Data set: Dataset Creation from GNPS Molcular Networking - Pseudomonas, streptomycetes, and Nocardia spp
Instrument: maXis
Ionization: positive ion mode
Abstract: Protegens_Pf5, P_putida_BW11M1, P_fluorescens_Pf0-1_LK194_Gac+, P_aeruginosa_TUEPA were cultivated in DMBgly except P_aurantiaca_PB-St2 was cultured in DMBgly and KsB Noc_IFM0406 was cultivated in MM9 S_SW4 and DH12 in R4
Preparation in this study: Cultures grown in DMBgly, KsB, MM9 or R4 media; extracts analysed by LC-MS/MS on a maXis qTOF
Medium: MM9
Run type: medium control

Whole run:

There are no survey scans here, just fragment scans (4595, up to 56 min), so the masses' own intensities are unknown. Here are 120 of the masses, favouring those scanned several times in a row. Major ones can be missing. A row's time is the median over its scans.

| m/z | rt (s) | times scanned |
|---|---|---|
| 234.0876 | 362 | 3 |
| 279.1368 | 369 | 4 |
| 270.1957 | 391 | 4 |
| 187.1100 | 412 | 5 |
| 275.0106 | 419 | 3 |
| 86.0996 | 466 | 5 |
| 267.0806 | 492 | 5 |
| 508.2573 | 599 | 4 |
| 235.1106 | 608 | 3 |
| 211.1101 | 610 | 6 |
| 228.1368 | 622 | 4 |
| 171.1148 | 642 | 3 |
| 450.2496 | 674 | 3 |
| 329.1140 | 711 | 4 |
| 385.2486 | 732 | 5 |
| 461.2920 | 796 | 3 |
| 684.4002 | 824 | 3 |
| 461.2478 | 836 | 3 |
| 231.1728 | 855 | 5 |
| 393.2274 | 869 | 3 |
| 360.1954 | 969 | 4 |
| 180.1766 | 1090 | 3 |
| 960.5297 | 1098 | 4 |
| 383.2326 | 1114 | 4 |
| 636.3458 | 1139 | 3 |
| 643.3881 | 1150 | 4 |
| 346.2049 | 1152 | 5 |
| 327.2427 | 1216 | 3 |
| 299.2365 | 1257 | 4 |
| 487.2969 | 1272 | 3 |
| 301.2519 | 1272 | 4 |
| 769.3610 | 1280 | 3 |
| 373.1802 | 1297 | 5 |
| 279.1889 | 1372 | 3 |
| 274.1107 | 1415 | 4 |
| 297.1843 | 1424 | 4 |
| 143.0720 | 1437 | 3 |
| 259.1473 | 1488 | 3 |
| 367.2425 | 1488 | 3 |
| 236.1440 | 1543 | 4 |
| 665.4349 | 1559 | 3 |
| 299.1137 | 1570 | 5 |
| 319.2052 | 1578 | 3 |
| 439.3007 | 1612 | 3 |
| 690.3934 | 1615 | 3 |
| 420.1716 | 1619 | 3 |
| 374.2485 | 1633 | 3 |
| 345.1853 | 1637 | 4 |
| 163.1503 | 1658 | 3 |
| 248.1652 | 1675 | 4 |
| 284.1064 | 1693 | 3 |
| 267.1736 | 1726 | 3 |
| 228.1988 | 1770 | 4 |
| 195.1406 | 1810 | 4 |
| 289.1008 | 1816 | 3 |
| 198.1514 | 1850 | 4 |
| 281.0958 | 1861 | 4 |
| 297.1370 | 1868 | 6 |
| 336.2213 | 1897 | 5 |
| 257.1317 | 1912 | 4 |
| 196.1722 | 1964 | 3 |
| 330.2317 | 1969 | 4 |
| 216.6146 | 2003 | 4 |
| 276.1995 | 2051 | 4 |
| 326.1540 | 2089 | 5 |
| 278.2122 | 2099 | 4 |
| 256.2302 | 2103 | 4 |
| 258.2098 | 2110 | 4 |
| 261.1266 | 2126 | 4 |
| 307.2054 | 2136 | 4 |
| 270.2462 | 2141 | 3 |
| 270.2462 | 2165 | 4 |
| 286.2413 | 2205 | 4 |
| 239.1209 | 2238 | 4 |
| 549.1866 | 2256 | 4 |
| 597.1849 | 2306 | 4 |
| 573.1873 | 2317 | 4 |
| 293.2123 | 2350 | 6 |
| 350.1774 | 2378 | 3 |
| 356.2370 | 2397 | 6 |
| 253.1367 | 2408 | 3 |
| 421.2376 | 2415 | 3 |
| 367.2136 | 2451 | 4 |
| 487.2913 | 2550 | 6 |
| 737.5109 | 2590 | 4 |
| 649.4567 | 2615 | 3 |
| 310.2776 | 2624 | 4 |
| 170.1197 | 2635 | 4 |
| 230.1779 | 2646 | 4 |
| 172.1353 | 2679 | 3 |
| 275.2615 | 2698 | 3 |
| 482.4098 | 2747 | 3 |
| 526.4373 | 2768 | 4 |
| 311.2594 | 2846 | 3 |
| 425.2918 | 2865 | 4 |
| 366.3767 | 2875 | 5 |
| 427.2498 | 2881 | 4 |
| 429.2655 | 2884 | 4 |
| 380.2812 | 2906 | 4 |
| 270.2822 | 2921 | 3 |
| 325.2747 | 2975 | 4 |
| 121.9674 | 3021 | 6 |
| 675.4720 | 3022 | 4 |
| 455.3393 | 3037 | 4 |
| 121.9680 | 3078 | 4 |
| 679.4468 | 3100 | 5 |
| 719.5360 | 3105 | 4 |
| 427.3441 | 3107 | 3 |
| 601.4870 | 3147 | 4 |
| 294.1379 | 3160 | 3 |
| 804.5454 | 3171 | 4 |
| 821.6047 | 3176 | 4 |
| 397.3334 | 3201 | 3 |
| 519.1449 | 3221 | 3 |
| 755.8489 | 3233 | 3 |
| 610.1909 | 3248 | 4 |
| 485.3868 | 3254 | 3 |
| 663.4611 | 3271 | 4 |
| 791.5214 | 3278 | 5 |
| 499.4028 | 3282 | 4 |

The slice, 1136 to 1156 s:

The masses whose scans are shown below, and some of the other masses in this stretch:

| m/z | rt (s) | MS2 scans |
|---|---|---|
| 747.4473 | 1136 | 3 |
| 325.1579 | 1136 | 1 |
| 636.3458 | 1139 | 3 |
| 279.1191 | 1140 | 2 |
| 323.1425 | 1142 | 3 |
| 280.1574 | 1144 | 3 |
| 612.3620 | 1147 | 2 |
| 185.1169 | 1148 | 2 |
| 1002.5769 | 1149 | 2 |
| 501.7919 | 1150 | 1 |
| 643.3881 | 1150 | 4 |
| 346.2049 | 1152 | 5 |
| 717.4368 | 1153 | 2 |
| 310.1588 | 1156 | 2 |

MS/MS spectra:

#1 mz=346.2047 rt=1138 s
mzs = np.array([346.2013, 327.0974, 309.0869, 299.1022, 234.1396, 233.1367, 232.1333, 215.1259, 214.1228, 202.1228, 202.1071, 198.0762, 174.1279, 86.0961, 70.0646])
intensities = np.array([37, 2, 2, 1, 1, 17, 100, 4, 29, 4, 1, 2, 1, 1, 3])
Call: Tentative composition C20H28NO4+. Confidence 0.66.
Peak formulas, by exact mass: 214.1228 = C14H16NO+; 232.1333 = C14H18NO2+; 346.2013 = precursor

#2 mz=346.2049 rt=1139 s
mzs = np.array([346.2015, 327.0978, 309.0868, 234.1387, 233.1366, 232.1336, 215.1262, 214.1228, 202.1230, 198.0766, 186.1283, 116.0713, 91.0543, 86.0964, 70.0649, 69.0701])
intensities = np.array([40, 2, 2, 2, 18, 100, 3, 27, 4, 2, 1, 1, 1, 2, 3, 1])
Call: Tentative composition C20H28NO4+. Confidence 0.66.
Peak formulas, by exact mass: 214.1228 = C14H16NO+; 232.1336 = C14H18NO2+; 346.2015 = precursor

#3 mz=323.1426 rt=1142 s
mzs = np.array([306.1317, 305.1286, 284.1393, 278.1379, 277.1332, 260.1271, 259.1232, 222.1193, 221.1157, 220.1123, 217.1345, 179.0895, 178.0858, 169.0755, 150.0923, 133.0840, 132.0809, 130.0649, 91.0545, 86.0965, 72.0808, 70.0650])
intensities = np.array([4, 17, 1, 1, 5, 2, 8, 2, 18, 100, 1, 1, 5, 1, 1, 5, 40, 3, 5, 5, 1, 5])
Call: Likely formula C19H18N2O3 ([M+H]+, ion C19H19N2O3+). Confidence 0.88.
Ranked candidates for C19H18N2O3 [M+H]+: O=C(CNC(Cc1ccccc1)C(=O)O)c1c[nH]c2ccccc12 (in silico) (0.19); not listed (0.81)
Peak formulas, by exact mass: 70.0650 = C4H8N+; 86.0965 = C5H12N+; 91.0545 = C7H7+; 132.0809 = C9H10N+; 178.0858 = C10H12NO2+; 220.1123 = C16H14N+; 259.1232 = C18H15N2+; 277.1332 = C18H17N2O+; 305.1286 = C19H17N2O2+

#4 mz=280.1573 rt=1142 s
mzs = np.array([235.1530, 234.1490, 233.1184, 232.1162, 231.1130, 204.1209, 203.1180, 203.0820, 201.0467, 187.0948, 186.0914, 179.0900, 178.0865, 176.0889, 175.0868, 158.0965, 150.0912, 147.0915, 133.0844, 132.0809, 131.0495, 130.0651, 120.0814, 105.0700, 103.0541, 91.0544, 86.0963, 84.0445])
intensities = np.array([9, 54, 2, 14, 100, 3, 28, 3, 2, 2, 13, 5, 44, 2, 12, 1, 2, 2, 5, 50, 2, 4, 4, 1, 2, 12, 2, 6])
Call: Composition C15H22NO4+; not identified further. Confidence 1.00.
Peak formulas, by exact mass: 84.0445 = C4H6NO+; 91.0544 = C7H7+; 120.0814 = C8H10N+; 132.0809 = C9H10N+; 178.0865 = C10H12NO2+; 186.0914 = C12H12NO+; 234.1490 = C14H20NO2+

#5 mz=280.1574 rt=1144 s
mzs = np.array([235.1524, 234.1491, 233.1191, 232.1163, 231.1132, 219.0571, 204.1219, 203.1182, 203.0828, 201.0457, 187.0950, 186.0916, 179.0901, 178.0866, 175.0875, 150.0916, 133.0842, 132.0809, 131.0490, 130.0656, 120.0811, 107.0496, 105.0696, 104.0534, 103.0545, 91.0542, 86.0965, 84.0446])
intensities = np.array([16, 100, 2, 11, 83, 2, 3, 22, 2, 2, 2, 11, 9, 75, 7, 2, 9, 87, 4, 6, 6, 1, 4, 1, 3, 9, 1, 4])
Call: Composition C15H22NO4+; not identified further. Confidence 1.00. Class: Carboxylic acids and derivatives.
Peak formulas, by exact mass: 84.0446 = C4H6NO+; 91.0542 = C7H7+; 105.0696 = C8H9+; 120.0811 = C8H10N+; 130.0656 = C9H8N+; 131.0490 = C9H7O+; 132.0809 = C9H10N+; 178.0866 = C10H12NO2+; 186.0916 = C12H12NO+; 234.1491 = C14H20NO2+

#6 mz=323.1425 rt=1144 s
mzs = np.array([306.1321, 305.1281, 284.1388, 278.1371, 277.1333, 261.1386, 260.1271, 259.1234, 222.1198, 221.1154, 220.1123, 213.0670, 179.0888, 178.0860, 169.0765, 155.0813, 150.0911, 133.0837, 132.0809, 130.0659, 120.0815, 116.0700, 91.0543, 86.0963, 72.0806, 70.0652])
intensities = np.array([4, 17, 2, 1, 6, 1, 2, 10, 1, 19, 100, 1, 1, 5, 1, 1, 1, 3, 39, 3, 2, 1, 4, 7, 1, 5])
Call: Likely formula C19H18N2O3 ([M+H]+, ion C19H19N2O3+). Confidence 0.88.
Ranked candidates for C19H18N2O3 [M+H]+: O=C(CNC(Cc1ccccc1)C(=O)O)c1c[nH]c2ccccc12 (in silico) (0.19); not listed (0.81)
Peak formulas, by exact mass: 70.0652 = C4H8N+; 86.0963 = C5H12N+; 132.0809 = C9H10N+; 178.0860 = C10H12NO2+; 220.1123 = C16H14N+; 259.1234 = C18H15N2+; 277.1333 = C18H17N2O+; 305.1281 = C19H17N2O2+

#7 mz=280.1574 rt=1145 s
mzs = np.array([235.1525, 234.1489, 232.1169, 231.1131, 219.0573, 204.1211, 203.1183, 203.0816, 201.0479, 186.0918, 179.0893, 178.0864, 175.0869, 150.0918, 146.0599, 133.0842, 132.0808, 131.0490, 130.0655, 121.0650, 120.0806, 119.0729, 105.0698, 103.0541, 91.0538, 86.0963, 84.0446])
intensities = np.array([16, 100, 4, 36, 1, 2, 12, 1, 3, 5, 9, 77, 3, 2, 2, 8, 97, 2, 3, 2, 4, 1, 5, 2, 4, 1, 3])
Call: Composition C15H22NO4+; not identified further. Confidence 1.00. Class: Carboxylic acids and derivatives.
Peak formulas, by exact mass: 91.0538 = C7H7+; 105.0698 = C8H9+; 132.0808 = C9H10N+; 178.0864 = C10H12NO2+; 186.0918 = C12H12NO+; 234.1489 = C14H20NO2+

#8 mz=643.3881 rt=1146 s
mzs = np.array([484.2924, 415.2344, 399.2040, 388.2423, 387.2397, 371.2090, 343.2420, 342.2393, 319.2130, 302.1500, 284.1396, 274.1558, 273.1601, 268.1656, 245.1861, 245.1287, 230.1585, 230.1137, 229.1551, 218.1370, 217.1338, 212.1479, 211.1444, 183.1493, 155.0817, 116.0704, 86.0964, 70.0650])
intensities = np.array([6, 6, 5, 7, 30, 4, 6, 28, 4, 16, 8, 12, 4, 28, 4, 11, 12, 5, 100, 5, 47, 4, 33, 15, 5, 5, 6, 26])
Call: [M+H]+ of C33H50N6O7; a weak lead is CCC(C)C(NC(=O)C1CCCN1C(=O)C(Cc1ccccc1)NC(=O)C1CCCN1C(=O)CN)C(=O)NC(CC(C)C)C(=O)O or something close to it. Confidence 0.50. Class: Polypeptides.
Peak formulas, by exact mass: 70.0650 = C4H8N+; 86.0964 = C5H12N+; 116.0704 = C5H10NO2+; 155.0817 = C7H11N2O2+; 183.1493 = C10H19N2O+; 211.1444 = C11H19N2O2+; 217.1338 = C13H17N2O+; 229.1551 = C11H21N2O3+; 230.1137 = C9H16N3O4+; 245.1287 = C14H17N2O2+; 245.1861 = C12H25N2O3+; 268.1656 = C13H22N3O3+; 273.1601 = C16H21N2O2+; 274.1558 = C15H20N3O2+; 284.1396 = C16H18N3O2+; 302.1500 = C16H20N3O3+; 342.2393 = C17H32N3O4+; 371.2090 = C20H27N4O3+; 387.2397 = C21H31N4O3+; 399.2040 = C21H27N4O4+; 415.2344 = C22H31N4O4+; 484.2924 = C26H38N5O4+

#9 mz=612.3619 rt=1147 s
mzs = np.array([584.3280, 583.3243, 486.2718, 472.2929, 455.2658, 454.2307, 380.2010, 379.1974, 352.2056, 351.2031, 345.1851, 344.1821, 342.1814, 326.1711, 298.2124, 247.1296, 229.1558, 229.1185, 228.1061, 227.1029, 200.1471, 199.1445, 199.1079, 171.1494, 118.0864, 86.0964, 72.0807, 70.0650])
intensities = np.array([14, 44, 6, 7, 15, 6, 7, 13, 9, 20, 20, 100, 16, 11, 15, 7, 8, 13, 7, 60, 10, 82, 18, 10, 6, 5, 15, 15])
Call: By mass alone: 171.1494 C9H19N2O+, 118.0864 C5H12NO2+, 86.0964 C5H12N+, 72.0807 C4H10N+, 70.0650 C4H8N+.

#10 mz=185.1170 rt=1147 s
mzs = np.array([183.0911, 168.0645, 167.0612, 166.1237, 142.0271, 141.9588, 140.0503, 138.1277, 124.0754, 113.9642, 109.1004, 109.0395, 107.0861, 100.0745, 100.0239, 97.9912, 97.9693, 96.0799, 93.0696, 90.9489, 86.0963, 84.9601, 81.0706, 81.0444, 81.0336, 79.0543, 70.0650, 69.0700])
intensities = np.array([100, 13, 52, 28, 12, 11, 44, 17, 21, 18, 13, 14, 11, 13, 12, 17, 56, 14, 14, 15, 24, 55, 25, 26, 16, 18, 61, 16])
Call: By mass alone: 107.0861 C8H11+, 93.0696 C7H9+, 81.0706 C6H9+, 81.0336 C5H5O+, 79.0543 C6H7+, 69.0700 C5H9+.

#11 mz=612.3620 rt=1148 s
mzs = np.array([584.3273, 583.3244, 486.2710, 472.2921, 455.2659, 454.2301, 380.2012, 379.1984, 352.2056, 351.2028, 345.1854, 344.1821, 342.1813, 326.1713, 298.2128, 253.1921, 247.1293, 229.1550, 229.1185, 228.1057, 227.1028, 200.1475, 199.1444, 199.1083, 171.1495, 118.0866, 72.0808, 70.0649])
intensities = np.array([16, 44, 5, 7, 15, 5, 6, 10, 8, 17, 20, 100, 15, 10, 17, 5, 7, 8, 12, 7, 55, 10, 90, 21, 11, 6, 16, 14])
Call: By mass alone: 171.1495 C9H19N2O+, 118.0866 C5H12NO2+, 72.0808 C4H10N+, 70.0649 C4H8N+.

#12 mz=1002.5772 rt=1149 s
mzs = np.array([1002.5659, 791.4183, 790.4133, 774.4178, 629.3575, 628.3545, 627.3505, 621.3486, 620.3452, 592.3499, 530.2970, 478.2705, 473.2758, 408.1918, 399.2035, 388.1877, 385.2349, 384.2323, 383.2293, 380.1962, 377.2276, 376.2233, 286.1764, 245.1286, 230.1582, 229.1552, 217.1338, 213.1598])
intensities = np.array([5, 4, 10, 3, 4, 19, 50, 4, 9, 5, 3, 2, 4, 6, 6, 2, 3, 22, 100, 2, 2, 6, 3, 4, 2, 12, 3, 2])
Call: Likely formula C52H75N9O11 ([M+H]+, ion C52H76N9O11+). Confidence 0.88.
Peak formulas, by exact mass: 229.1552 = C11H21N2O3+; 376.2233 = C20H30N3O4+; 408.1918 = C23H26N3O4+; 1002.5659 = precursor

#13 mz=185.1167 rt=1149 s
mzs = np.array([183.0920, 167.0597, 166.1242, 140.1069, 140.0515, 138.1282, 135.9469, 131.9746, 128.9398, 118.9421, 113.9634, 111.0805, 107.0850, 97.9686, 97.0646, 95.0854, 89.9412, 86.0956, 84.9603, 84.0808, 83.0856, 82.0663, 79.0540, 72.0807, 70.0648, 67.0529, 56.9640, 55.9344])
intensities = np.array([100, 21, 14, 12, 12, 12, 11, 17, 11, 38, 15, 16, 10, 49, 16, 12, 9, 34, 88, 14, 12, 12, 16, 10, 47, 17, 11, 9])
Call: By mass alone: 140.1069 C8H14NO+, 111.0805 C7H11O+, 107.0850 C8H11+, 97.0646 C6H9O+, 95.0854 C7H11+, 83.0856 C6H11+, 79.0540 C6H7+.

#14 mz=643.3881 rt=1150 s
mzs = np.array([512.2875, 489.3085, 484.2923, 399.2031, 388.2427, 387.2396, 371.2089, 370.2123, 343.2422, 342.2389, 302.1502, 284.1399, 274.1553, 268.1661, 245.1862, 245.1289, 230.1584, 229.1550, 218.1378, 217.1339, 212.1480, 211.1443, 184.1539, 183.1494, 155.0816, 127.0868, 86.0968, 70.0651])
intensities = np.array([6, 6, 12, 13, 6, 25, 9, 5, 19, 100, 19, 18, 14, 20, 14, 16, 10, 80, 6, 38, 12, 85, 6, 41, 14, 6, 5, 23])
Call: Likely formula C33H50N6O7 ([M+H]+, ion C33H51N6O7+). Confidence 0.87.
Ranked candidates for C33H50N6O7 [M+H]+: CCC(C)C(NC(=O)C1CCCN1C(=O)C(Cc1ccccc1)NC(=O)C1CCCN1C(=O)CN)C(=O)NC(CC(C)C)C(=O)O (0.14); CCC(C)C(NC(=O)C(NC(=O)C1CCCN1C(=O)C(Cc1ccccc1)NC(=O)C1CCCN1C(=O)CN)C(C)CC)C(=O)O (0.09); CC(C)CC(NC(=O)C(CC(C)C)NC(=O)C1CCCN1C(=O)C(Cc1ccccc1)NC(=O)C1CCCN1C(=O)CN)C(=O)O (in silico) (0.04); not listed (0.73)
Peak formulas, by exact mass: 70.0651 = C4H8N+; 86.0968 = C5H12N+; 127.0868 = C6H11N2O+; 155.0816 = C7H11N2O2+; 183.1494 = C10H19N2O+; 211.1443 = C11H19N2O2+; 217.1339 = C13H17N2O+; 229.1550 = C11H21N2O3+; 245.1289 = C14H17N2O2+; 245.1862 = C12H25N2O3+; 268.1661 = C13H22N3O3+; 274.1553 = C15H20N3O2+; 284.1399 = C16H18N3O2+; 302.1502 = C16H20N3O3+; 342.2389 = C17H32N3O4+; 370.2123 = C21H28N3O3+; 371.2089 = C20H27N4O3+; 399.2031 = C21H27N4O4+; 484.2923 = C26H38N5O4+; 489.3085 = C26H41N4O5+; 512.2875 = C27H38N5O5+

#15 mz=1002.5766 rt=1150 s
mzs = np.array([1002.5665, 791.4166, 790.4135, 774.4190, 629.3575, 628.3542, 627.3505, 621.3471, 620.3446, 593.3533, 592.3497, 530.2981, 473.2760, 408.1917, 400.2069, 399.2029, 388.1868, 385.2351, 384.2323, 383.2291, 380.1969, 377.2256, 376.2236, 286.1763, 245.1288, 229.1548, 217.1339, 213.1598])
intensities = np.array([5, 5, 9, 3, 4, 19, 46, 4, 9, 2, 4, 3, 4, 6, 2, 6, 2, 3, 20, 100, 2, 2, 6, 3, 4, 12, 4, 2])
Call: Likely formula C52H75N9O11 ([M+H]+, ion C52H76N9O11+). Confidence 0.88.
Peak formulas, by exact mass: 229.1548 = C11H21N2O3+; 408.1917 = C23H26N3O4+; 790.4135 = C41H56N7O9+; 1002.5665 = precursor

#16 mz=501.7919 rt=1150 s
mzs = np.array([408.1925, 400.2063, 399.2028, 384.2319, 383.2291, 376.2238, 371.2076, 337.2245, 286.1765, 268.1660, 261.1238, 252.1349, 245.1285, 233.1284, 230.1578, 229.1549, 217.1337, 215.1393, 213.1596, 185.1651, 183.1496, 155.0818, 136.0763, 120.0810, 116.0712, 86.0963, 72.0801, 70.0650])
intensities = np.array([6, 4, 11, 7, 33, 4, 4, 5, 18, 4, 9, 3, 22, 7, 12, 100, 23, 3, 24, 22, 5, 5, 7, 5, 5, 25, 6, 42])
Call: By mass alone: 155.0818 C7H11N2O2+, 136.0763 C8H10NO+, 120.0810 C8H10N+, 86.0963 C5H12N+, 70.0650 C4H8N+. Commonly read as 86.0963 (leucine or isoleucine immonium), 70.0650 (proline immonium), though other structures fit.

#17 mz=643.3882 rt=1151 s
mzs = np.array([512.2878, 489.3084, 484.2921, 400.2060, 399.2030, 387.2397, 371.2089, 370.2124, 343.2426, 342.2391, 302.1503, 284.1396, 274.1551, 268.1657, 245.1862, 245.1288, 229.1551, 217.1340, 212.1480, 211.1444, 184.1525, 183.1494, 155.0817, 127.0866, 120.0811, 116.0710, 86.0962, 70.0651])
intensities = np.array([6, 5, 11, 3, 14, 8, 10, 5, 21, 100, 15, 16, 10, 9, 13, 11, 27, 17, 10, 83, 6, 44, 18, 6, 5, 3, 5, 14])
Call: Likely formula C33H50N6O7 ([M+H]+, ion C33H51N6O7+). Confidence 0.88. Class: Polypeptides.
Ranked candidates for C33H50N6O7 [M+H]+: CCC(C)C(NC(=O)C1CCCN1C(=O)C(Cc1ccccc1)NC(=O)C1CCCN1C(=O)CN)C(=O)NC(CC(C)C)C(=O)O (0.14); CCC(C)C(NC(=O)C(NC(=O)C1CCCN1C(=O)C(Cc1ccccc1)NC(=O)C1CCCN1C(=O)CN)C(C)CC)C(=O)O (0.09); CC(C)CC(NC(=O)C(CC(C)C)NC(=O)C1CCCN1C(=O)C(Cc1ccccc1)NC(=O)C1CCCN1C(=O)CN)C(=O)O (in silico) (0.04); not listed (0.73)
Peak formulas, by exact mass: 70.0651 = C4H8N+; 86.0962 = C5H12N+; 120.0811 = C8H10N+; 127.0866 = C6H11N2O+; 155.0817 = C7H11N2O2+; 183.1494 = C10H19N2O+; 211.1444 = C11H19N2O2+; 217.1340 = C13H17N2O+; 229.1551 = C11H21N2O3+; 245.1288 = C14H17N2O2+; 245.1862 = C12H25N2O3+; 268.1657 = C13H22N3O3+; 274.1551 = C15H20N3O2+; 284.1396 = C16H18N3O2+; 302.1503 = C16H20N3O3+; 342.2391 = C17H32N3O4+; 370.2124 = C21H28N3O3+; 371.2089 = C20H27N4O3+; 387.2397 = C21H31N4O3+; 399.2030 = C21H27N4O4+; 484.2921 = C26H38N5O4+; 489.3084 = C26H41N4O5+; 512.2878 = C27H38N5O5+

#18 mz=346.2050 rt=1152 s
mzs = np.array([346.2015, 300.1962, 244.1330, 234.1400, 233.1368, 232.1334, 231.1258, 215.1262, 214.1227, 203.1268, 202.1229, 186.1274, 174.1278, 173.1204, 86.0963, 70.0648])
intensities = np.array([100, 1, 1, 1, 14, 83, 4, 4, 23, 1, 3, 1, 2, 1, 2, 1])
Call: Tentative composition C20H28NO4+. Confidence 0.66.
Peak formulas, by exact mass: 214.1227 = C14H16NO+; 232.1334 = C14H18NO2+; 346.2015 = precursor

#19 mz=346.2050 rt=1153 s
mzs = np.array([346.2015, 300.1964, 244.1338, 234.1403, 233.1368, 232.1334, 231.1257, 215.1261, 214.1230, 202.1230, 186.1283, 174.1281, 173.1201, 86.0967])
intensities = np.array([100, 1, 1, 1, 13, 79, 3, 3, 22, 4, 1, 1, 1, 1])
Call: Tentative composition C20H28NO4+. Confidence 0.66.
Peak formulas, by exact mass: 202.1230 = C13H16NO+; 214.1230 = C14H16NO+; 232.1334 = C14H18NO2+; 346.2015 = precursor

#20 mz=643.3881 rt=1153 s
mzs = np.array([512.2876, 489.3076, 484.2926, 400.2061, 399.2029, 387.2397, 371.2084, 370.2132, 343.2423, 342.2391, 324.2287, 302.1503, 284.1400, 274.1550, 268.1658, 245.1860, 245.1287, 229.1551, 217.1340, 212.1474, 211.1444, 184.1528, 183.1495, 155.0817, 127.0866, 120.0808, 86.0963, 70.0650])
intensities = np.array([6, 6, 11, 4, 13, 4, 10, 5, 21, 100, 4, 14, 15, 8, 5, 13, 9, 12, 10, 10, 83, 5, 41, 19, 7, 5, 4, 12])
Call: Likely formula C33H50N6O7 ([M+H]+, ion C33H51N6O7+). Confidence 0.95. Class: Polypeptides.
Ranked candidates for C33H50N6O7 [M+H]+: CCC(C)C(NC(=O)C(NC(=O)C1CCCN1C(=O)C(Cc1ccccc1)NC(=O)C1CCCN1C(=O)CN)C(C)CC)C(=O)O (0.20); CCC(C)C(NC(=O)C1CCCN1C(=O)C(Cc1ccccc1)NC(=O)C1CCCN1C(=O)CN)C(=O)NC(CC(C)C)C(=O)O (0.08); not listed (0.72)
Peak formulas, by exact mass: 70.0650 = C4H8N+; 120.0808 = C8H10N+; 127.0866 = C6H11N2O+; 155.0817 = C7H11N2O2+; 183.1495 = C10H19N2O+; 211.1444 = C11H19N2O2+; 217.1340 = C13H17N2O+; 229.1551 = C11H21N2O3+; 245.1287 = C14H17N2O2+; 245.1860 = C12H25N2O3+; 268.1658 = C13H22N3O3+; 274.1550 = C15H20N3O2+; 284.1400 = C16H18N3O2+; 302.1503 = C16H20N3O3+; 342.2391 = C17H32N3O4+; 370.2132 = C21H28N3O3+; 371.2084 = C20H27N4O3+; 387.2397 = C21H31N4O3+; 399.2029 = C21H27N4O4+; 484.2926 = C26H38N5O4+; 489.3076 = C26H41N4O5+; 512.2876 = C27H38N5O5+

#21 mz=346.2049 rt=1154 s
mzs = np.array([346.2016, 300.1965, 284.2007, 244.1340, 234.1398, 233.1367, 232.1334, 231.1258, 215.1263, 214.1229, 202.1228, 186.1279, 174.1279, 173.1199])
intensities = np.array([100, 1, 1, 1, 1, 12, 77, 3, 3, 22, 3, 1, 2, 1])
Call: Tentative composition C20H28NO4+. Confidence 0.66.
Peak formulas, by exact mass: 202.1228 = C13H16NO+; 214.1229 = C14H16NO+; 232.1334 = C14H18NO2+; 346.2016 = precursor

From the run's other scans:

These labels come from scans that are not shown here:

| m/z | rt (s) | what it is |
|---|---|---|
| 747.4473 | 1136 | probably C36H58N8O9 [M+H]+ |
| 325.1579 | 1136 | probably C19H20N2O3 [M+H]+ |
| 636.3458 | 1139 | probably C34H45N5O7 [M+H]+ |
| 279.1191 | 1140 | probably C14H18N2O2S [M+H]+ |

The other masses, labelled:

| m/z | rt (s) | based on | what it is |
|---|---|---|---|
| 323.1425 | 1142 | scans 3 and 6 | probably C19H18N2O3 [M+H]+ |
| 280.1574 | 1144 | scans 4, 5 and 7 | C15H22NO4+ |
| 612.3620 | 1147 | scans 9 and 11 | unknown |
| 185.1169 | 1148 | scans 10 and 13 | unknown |
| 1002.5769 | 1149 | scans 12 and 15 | probably C52H75N9O11 [M+H]+ |
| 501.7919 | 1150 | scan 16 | unknown |
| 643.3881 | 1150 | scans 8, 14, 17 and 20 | tentatively CCC(C)C(NC(=O)C1CCCN1C(=O)C(Cc1ccccc1)NC(=O)C1CCCN1C(=O)CN)C(=O)NC(CC(C)C)C(=O)O or an isomer, C33H50N6O7 [M+H]+ |
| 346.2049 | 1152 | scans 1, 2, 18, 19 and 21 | tentatively C20H28NO4+ |
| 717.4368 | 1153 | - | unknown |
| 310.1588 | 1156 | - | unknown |